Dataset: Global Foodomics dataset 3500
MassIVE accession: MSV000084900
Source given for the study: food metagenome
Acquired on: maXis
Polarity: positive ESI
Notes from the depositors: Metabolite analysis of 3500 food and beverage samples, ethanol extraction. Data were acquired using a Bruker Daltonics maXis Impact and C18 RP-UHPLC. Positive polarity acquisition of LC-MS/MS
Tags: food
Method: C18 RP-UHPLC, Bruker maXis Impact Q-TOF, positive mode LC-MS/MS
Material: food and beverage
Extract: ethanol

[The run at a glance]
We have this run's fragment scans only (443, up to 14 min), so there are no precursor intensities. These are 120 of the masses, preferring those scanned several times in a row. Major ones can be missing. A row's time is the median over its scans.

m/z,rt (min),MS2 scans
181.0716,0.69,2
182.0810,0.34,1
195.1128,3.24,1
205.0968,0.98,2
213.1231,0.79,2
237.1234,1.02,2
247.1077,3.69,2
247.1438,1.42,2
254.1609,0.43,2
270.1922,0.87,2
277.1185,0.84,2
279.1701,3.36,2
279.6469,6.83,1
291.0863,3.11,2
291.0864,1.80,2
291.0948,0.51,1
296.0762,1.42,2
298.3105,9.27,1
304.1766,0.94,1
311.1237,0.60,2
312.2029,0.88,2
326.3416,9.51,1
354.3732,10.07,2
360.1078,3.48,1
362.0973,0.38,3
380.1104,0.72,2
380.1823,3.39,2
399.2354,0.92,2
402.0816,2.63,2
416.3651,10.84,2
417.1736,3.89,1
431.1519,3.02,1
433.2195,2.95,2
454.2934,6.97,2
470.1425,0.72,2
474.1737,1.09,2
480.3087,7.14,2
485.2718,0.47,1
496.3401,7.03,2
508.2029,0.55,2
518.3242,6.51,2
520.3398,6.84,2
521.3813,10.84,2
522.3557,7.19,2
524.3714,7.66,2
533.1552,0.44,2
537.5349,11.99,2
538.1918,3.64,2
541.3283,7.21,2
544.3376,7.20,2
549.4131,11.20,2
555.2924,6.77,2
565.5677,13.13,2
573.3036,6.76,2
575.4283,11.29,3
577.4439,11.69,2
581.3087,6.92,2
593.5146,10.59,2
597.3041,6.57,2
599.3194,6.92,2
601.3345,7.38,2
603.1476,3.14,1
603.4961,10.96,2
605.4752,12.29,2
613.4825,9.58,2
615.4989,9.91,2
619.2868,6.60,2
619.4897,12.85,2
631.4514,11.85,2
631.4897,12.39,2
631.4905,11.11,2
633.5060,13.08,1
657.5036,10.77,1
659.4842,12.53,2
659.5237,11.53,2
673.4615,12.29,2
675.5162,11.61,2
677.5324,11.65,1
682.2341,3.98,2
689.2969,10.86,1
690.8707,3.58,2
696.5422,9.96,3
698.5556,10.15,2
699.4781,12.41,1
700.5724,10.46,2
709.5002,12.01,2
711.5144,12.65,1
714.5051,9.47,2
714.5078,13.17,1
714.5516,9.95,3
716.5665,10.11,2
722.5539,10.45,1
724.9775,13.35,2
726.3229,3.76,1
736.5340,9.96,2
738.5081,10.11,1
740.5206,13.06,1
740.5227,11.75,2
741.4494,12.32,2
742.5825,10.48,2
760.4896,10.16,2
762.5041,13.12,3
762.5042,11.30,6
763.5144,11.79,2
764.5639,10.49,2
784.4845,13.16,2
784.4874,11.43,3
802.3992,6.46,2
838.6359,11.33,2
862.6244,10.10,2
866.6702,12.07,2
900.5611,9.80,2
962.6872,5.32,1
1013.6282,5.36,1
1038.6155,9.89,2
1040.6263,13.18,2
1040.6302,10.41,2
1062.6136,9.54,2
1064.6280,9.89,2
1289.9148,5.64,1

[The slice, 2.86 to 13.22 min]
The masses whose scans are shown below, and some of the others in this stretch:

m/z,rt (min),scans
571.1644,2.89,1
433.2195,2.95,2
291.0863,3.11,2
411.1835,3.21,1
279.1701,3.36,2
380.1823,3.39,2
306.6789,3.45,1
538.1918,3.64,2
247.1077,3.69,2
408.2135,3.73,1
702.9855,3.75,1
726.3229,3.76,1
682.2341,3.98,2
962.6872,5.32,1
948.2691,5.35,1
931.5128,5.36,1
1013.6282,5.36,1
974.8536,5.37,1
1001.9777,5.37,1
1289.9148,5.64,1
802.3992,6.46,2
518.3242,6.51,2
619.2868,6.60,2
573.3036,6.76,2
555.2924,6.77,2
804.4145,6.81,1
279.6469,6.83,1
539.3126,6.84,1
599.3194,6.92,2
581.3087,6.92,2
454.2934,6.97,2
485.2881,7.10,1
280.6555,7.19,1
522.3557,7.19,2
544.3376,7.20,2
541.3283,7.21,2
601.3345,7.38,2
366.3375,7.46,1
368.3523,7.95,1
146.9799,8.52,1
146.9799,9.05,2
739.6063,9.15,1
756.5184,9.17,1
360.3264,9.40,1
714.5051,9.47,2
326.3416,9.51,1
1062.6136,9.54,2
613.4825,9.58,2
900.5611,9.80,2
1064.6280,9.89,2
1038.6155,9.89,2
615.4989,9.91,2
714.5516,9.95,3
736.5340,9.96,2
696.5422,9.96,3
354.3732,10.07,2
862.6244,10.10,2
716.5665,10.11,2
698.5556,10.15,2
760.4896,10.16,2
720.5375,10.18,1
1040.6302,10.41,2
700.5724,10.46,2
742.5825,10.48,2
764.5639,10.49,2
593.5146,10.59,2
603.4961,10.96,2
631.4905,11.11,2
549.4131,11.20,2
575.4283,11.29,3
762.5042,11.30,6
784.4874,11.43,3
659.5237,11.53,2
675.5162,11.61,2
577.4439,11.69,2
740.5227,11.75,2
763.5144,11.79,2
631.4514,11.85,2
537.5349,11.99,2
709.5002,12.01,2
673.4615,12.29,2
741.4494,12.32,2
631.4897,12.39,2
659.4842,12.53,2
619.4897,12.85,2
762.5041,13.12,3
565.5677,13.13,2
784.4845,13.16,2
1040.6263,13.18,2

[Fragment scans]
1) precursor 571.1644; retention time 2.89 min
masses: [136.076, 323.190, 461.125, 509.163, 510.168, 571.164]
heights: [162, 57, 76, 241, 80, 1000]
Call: C23H32NaO15+; most likely C23H32O15 as [M+Na]+. No structure assigned. This scan alone may not settle the call. Confidence 0.89.
Peak assignments: 461.125 C17H26NaO13+ (loss of C6H6O2) | 509.163 C22H30NaO12+ (loss of CH2O3) | 571.164 C23H32NaO15+ (precursor)
Chance of each structure for C23H32O15 [M+Na]+: COc1cc(C=CC(=O)OC2OC(COC3OC(CO)C(O)C(O)C3O)C(O)C(O)C2O)cc(OC)c1O (in silico) 0.11 | COc1cc(OC2OC(COC3OC(CO)C(O)C(O)C3O)C(O)C(O)C2O)c2c(c1C)OC(OC)C2=O 0.05 | COc1cc(C=CC(=O)O)cc(OC)c1OC1OC(COC2OC(CO)C(O)C(O)C2O)C(O)C(O)C1O (in silico) 0.03 | other 0.81

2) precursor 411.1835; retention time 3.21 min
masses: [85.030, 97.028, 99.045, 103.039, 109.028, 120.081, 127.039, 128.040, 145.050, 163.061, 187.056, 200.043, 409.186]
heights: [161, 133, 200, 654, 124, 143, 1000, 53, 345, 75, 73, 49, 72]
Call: By mass alone: 145.050 C6H9O4+, 127.039 C6H7O3+, 120.081 C8H10N+, 103.039 C4H7O3+, 99.045 C5H7O2+. No formula scored well. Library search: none.

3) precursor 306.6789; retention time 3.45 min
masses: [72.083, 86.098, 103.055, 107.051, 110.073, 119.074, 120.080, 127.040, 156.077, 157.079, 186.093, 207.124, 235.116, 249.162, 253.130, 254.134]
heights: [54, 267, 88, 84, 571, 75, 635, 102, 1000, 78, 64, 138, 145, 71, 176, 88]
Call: No formula scored well. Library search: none.

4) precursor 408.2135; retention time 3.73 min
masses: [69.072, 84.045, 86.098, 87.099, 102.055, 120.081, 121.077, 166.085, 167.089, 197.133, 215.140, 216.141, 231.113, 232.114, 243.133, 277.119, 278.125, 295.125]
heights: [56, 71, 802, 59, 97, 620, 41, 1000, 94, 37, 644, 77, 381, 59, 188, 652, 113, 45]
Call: Composition C20H30N3O6+; not identified further. Confidence 1.00.
Peak assignments: 84.045 C4H6NO+ | 102.055 C4H8NO2+ | 120.081 C8H10N+ | 215.140 C10H19N2O3+ (loss of C10H11NO3) | 231.113 C13H15N2O2+ (loss of C7H15NO4) | 243.133 C11H19N2O4+ (loss of C9H11NO2) | 277.119 C14H17N2O4+ (loss of C6H13NO2)

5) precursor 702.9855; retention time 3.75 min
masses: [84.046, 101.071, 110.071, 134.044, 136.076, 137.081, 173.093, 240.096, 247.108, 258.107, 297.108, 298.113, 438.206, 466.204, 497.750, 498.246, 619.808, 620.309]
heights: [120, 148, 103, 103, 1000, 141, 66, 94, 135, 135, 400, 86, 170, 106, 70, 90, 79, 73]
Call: By mass alone: 173.093 C7H13N2O3+, 136.076 C8H10NO+, 110.071 C5H8N3+, 101.071 C4H9N2O+. Possible markers: 136.076 (tyrosine immonium). No formula scored well. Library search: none.

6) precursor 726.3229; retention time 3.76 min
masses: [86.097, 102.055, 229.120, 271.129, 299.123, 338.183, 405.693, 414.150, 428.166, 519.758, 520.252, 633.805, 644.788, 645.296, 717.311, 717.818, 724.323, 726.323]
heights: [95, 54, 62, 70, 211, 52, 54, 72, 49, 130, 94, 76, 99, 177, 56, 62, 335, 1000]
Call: By mass alone: 102.055 C4H8NO2+, 86.097 C5H12N+. Possible markers: 86.097 (leucine or isoleucine immonium). No formula scored well. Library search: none.

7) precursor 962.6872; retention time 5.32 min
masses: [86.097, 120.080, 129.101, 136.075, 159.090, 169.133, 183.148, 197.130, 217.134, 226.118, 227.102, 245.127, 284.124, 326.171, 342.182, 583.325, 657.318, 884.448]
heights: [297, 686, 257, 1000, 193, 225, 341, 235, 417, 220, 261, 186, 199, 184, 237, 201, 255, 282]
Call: By mass alone: 86.097 C5H12N+. Possible markers: 86.097 (leucine or isoleucine immonium). No formula scored well. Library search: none.

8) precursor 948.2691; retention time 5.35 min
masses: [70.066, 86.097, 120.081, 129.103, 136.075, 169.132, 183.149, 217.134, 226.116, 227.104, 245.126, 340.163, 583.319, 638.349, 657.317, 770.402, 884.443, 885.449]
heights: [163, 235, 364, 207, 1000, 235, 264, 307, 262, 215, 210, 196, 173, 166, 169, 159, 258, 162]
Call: By mass alone: 136.075 C8H10NO+, 120.081 C8H10N+, 86.097 C5H12N+. Possible markers: 136.075 (tyrosine immonium), 120.081 (phenylalanine immonium), 86.097 (leucine or isoleucine immonium). No formula scored well. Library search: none.

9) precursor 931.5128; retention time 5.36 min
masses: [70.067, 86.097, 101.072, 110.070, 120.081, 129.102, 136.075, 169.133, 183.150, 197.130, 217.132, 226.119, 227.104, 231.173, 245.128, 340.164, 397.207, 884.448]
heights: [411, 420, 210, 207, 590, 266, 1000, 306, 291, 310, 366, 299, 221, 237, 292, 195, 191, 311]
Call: By mass alone: 169.133 C9H17N2O+, 129.102 C6H13N2O+, 120.081 C8H10N+, 101.072 C4H9N2O+, 86.097 C5H12N+. Possible markers: 120.081 (phenylalanine immonium), 86.097 (leucine or isoleucine immonium). No formula scored well. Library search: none.

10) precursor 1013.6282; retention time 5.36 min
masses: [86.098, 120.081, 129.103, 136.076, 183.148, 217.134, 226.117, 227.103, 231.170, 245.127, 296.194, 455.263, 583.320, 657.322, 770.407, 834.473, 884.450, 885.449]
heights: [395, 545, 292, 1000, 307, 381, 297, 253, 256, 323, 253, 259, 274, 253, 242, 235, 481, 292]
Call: By mass alone: 136.076 C8H10NO+, 120.081 C8H10N+. Possible markers: 136.076 (tyrosine immonium), 120.081 (phenylalanine immonium). No formula scored well. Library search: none.

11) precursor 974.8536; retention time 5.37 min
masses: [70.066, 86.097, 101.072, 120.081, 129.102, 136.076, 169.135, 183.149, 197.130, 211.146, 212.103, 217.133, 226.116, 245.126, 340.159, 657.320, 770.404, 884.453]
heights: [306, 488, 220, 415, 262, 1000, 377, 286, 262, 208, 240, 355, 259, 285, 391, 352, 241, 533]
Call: By mass alone: 136.076 C8H10NO+, 120.081 C8H10N+. Possible markers: 136.076 (tyrosine immonium), 120.081 (phenylalanine immonium). No formula scored well. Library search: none.

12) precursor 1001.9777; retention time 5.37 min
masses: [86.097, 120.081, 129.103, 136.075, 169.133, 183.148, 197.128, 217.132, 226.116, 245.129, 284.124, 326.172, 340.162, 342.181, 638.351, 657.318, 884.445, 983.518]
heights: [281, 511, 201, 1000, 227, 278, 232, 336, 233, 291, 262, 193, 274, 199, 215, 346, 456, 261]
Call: By mass alone: 120.081 C8H10N+, 86.097 C5H12N+. Possible markers: 120.081 (phenylalanine immonium), 86.097 (leucine or isoleucine immonium). No formula scored well. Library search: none.

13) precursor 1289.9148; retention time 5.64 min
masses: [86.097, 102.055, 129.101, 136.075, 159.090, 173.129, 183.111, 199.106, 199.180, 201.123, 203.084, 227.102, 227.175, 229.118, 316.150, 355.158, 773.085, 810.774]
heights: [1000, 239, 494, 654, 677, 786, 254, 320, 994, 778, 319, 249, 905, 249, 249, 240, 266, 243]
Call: By mass alone: 173.129 C8H17N2O2+, 102.055 C4H8NO2+. No formula scored well. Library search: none.

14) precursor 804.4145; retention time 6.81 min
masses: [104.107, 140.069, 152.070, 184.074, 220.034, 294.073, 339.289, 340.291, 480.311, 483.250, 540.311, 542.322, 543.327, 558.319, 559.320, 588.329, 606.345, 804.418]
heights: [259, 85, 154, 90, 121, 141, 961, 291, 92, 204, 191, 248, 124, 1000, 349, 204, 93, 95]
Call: By mass alone: 152.070 C8H10NO2+, 104.107 C5H14NO+. Possible markers: 104.107 (choline). No formula scored well. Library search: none.

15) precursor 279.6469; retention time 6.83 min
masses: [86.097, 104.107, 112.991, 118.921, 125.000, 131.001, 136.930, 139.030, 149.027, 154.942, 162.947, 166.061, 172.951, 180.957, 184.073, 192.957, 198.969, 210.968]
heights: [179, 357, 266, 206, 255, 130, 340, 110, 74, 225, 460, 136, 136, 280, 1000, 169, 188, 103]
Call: Reads as inorganic or metal-containing ion. This scan alone may not settle the call. Confidence 0.78.

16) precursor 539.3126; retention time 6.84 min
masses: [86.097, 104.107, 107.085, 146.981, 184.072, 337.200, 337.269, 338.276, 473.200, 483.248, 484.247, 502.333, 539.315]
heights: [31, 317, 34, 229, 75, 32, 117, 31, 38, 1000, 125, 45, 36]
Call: Tentative composition C27H49NaO7P+. This ion alone may not settle the call. Confidence 0.64.
Peak assignments: 483.248 C23H41NaO7P+ (loss of C4H8) | 539.315 C27H49NaO7P+ (precursor)

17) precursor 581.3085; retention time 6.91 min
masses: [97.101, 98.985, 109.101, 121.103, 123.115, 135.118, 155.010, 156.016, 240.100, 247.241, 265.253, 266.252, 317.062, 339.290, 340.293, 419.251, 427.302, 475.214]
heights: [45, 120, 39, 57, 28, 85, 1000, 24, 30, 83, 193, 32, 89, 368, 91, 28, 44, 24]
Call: A weak lead: LPI 18:1, C27H51O12P, [M+H-H2O]+. This scan alone may not settle the call. Confidence 0.52.
Peak assignments: 97.101 C7H13+ | 98.985 H4O4P+ | 155.010 C3H8O5P+ | 265.253 C18H33O+ | 339.290 C21H39O3+

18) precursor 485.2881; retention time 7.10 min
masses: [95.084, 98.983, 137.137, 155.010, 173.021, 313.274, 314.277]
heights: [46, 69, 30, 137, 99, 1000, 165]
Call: Likely the lipid LPG 16:0 (C22H45O9P, [M+H]+). Confidence 0.89.
Peak assignments: 98.983 H4O4P+ | 155.010 C3H8O5P+ | 173.021 C3H10O6P+ | 313.274 C19H37O3+ (loss of C3H9O6P)

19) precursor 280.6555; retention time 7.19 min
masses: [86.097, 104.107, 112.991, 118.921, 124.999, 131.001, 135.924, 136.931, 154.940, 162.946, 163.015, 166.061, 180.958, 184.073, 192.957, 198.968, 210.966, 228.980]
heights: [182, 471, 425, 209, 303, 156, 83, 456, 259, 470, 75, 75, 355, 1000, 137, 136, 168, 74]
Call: Reads as inorganic or metal-containing ion. This scan alone may not settle the call. Confidence 0.78.

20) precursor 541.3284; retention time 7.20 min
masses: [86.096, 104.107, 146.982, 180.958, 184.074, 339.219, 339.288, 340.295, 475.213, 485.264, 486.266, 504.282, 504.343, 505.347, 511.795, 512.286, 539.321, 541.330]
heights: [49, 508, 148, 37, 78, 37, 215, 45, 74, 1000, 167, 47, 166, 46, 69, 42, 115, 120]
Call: Neutral losses: C4H8 to 485.264. By mass alone: 104.107 C5H14NO+. Possible markers: 104.107 (choline). No formula scored well. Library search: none.

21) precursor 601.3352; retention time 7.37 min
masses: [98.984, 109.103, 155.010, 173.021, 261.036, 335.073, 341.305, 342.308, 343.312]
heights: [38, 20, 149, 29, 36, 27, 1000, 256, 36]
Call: Likely the lipid LPI 18:0 (C27H53O12P, [M+H]+). Confidence 0.78.
Peak assignments: 155.010 C3H8O5P+ | 341.305 C21H41O3+

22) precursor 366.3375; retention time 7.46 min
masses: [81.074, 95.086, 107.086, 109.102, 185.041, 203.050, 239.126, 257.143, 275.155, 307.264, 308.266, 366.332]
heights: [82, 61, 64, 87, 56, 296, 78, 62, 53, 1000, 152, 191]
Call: Neutral losses: C3H9N to 307.264. By mass alone: 107.086 C8H11+, 95.086 C7H11+. Candidate ion formulas, none certain: C23H44NO2+ 0.50. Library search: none.

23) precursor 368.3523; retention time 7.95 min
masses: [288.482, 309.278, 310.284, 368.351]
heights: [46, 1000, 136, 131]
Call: C23H46NO2+; most likely C23H46NO2 as [M]+. No structure assigned. Confidence 0.82.
Peak assignments: 309.278 C20H37O2+ (loss of C3H9N) | 368.351 C23H46NO2+ (precursor)

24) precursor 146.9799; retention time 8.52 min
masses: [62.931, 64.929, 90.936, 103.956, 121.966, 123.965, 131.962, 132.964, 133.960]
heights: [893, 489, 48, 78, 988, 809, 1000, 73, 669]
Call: Reads as inorganic or metal-containing ion. Confidence 0.80.

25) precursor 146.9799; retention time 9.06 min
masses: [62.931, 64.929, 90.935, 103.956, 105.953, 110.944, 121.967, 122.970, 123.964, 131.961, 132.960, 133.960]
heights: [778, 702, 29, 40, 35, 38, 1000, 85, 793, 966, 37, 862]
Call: Reads as inorganic or metal-containing ion. Confidence 0.80.

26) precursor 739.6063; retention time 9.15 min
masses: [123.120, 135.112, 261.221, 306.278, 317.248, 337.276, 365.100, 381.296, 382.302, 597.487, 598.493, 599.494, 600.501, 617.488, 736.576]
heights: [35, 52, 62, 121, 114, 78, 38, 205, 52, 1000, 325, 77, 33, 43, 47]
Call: Tentative composition C42H84NaO8+. This scan alone may not settle the call. Some main peaks are unassigned, so the spectrum may be mixed.

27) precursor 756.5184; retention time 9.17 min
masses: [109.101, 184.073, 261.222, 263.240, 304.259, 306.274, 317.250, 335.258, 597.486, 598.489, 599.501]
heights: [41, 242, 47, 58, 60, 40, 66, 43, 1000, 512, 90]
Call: A weak lead: PE 36:4;O, C41H74NO9P, [M+H]+. Confidence 0.61.
Peak assignments: 109.101 C8H13+ | 184.073 C5H15NO4P+ | 261.222 C18H29O+ | 335.258 C21H35O3+

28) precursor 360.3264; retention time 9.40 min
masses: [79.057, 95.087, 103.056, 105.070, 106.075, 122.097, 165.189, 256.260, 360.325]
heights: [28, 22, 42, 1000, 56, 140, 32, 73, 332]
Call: Likely C16 0 N-Acyl 2-phenylethylamine, CCCCCCCCCCCCCCCC(=O)NCCc1ccccc1 or a close isomer (C24H41NO, [M+H]+). Confidence 0.80. Class: Fatty Acyls.
Peak assignments: 105.070 C8H9+ | 122.097 C8H12N+ | 360.325 C24H42NO+ (precursor)

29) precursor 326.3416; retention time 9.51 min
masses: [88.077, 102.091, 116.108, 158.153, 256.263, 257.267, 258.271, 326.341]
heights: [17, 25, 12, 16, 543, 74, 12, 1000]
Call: C21H44NO+; most likely C21H43NO as [M+H]+. No structure assigned. Confidence 0.99. Class: Fatty Acyls.
Peak assignments: 102.091 C5H12NO+ | 256.263 C16H34NO+ (loss of C5H10) | 326.341 C21H44NO+ (precursor)
Chance of each structure for C21H43NO [M+H]+: amylamine-C16:0, CCCCCCCCCCCCCCCC(=O)NCCCCC 0.16 | N-(3-methylbutyl)hexadecanamide, CCCCCCCCCCCCCCCC(=O)NCCC(C)C 0.10 | CCCCCCCCCCCCCCCC(=O)NCC(C)CC (in silico) 0.06 | other 0.68

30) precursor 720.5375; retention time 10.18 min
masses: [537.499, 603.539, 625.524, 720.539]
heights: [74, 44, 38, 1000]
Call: A weak lead: HexCer 34:2;O2, C40H75NO8, [M+Na]+. This ion alone may not settle the call. Confidence 0.69.
Peak assignments: 537.499 C36H66NaO+ (loss of C4H9NO7) | 720.539 C40H75NNaO8+ (precursor)

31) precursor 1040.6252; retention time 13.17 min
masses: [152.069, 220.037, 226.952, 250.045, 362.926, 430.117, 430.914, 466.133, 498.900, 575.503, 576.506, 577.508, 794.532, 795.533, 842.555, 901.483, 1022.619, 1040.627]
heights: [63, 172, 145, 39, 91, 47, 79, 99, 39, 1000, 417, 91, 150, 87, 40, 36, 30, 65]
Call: C51H95NO18P+; most likely C51H94NO18P as [M+H]+. No structure assigned. Confidence 0.80.
Peak assignments: 220.037 C7H11NO5P+ | 575.503 C37H67O4+ | 1040.627 C51H95NO18P+ (precursor)

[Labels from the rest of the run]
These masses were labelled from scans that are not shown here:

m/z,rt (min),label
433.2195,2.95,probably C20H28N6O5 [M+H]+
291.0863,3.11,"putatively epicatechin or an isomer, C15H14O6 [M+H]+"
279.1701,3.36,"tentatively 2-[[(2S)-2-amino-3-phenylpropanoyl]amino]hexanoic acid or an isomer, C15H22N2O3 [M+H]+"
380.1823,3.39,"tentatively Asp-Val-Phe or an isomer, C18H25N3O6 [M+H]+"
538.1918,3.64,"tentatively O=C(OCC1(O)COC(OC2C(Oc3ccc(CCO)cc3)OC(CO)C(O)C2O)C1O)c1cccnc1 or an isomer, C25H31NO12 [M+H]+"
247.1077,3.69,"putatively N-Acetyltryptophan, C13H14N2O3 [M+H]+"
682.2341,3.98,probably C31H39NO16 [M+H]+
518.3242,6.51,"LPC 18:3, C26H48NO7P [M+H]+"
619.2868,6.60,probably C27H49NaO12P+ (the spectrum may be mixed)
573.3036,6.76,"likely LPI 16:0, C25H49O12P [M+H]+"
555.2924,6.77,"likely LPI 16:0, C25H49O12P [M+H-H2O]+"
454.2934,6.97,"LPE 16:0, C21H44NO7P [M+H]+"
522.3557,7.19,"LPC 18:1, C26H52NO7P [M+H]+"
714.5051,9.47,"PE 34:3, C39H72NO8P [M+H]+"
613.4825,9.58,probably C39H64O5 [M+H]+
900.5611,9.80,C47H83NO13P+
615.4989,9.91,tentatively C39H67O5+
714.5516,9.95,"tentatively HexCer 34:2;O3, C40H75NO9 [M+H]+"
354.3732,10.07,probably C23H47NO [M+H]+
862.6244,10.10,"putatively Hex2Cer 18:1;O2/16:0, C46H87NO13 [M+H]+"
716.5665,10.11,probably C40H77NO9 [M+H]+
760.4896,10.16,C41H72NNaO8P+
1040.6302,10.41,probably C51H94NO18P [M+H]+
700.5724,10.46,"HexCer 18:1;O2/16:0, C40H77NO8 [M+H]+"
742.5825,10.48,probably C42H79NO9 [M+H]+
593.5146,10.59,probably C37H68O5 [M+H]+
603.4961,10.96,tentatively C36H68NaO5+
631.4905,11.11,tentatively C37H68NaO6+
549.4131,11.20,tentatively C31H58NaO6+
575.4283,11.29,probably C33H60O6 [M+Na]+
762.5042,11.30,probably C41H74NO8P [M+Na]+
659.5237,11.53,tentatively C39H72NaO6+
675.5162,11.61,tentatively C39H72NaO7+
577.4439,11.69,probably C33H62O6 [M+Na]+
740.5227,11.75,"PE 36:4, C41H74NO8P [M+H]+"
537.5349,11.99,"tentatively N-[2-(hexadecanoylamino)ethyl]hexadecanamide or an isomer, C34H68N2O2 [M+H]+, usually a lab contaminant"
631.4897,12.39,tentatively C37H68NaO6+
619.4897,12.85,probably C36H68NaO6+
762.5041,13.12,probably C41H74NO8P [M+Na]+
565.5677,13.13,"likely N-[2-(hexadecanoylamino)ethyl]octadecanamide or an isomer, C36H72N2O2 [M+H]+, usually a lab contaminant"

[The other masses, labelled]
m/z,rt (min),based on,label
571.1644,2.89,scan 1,probably C23H32O15 [M+Na]+
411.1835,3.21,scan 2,no label
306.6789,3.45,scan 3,no label
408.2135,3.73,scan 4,C20H30N3O6+
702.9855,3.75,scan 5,no label
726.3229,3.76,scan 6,no label
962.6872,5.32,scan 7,no label
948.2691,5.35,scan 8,no label
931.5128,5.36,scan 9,no label
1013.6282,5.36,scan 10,no label
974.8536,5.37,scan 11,no label
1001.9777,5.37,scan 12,no label
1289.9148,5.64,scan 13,no label
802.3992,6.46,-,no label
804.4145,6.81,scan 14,no label
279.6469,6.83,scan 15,probably an inorganic or metal-containing ion
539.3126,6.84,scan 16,tentatively C27H49NaO7P+
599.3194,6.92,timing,probably [M+H]+ of the molecule that gives 581.3087 (tentatively LPI 18:1)
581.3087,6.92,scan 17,"tentatively LPI 18:1, C27H51O12P [M+H-H2O]+"
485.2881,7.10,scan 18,"likely LPG 16:0, C22H45O9P [M+H]+"
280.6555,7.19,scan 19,probably an inorganic or metal-containing ion
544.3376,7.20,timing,probably [M+Na]+ of the molecule that gives 522.3557 (LPC 18:1)
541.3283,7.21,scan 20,no label
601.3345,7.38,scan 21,"likely LPI 18:0, C27H53O12P [M+H]+"
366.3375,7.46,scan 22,no label
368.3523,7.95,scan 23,probably C23H46NO2 [M]+
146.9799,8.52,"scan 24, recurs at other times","probably an inorganic or metal-containing ion (perhaps background, or a peak's tail)"
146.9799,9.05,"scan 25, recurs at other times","probably an inorganic or metal-containing ion (perhaps background, or a peak's tail)"
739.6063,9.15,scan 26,tentatively C42H84NaO8+ (the spectrum may be mixed)
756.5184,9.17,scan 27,"tentatively PE 36:4;O, C41H74NO9P [M+H]+"
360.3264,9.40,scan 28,"likely C16 0 N-Acyl 2-phenylethylamine or an isomer, C24H41NO [M+H]+"
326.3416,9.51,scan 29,probably C21H43NO [M+H]+
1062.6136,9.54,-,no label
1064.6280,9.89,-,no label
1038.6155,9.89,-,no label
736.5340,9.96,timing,probably [M+Na]+ of the molecule that gives 714.5516 (tentatively HexCer 34:2;O3)
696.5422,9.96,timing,probably [M+H-H2O]+ of the molecule that gives 714.5516 (tentatively HexCer 34:2;O3)
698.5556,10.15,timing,probably [M+H]+ of the molecule that gives 720.5375 (tentatively HexCer 34:2;O2)
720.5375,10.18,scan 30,"tentatively HexCer 34:2;O2, C40H75NO8 [M+Na]+"
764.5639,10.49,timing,probably [M+Na]+ of the molecule that gives 742.5825 (C42H79NO9)
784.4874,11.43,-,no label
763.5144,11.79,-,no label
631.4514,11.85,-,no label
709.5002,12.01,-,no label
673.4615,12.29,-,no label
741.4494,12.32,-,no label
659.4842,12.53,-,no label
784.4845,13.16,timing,probably [M+2Na-H]+ of the molecule that gives 762.5041 (C41H74NO8P)
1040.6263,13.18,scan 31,probably C51H94NO18P [M+H]+

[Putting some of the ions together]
- At 6.92 min, 2 masses probably come from one molecule, tentatively LPI 18:1 (C27H51O12P): 581.3087 [M+H-H2O]+ and 599.3194 [M+H]+.
- At 7.19 min, 2 masses probably come from one molecule, LPC 18:1 (C26H52NO7P): 522.3557 [M+H]+ and 544.3376 [M+Na]+.
- At 9.95 min, 3 masses probably come from one molecule, tentatively HexCer 34:2;O3 (C40H75NO9): 714.5516 [M+H]+, 736.5340 [M+Na]+ and 696.5422 [M+H-H2O]+.
- At 10.18 min, 2 masses probably come from one molecule, tentatively HexCer 34:2;O2 (C40H75NO8): 720.5375 [M+Na]+ and 698.5556 [M+H]+.
- At 10.48 min, 2 masses probably come from one molecule, C42H79NO9: 742.5825 [M+H]+ and 764.5639 [M+Na]+.
- At 13.12 min, 2 masses probably come from one molecule, C41H74NO8P: 762.5041 [M+Na]+ and 784.4845 [M+2Na-H]+.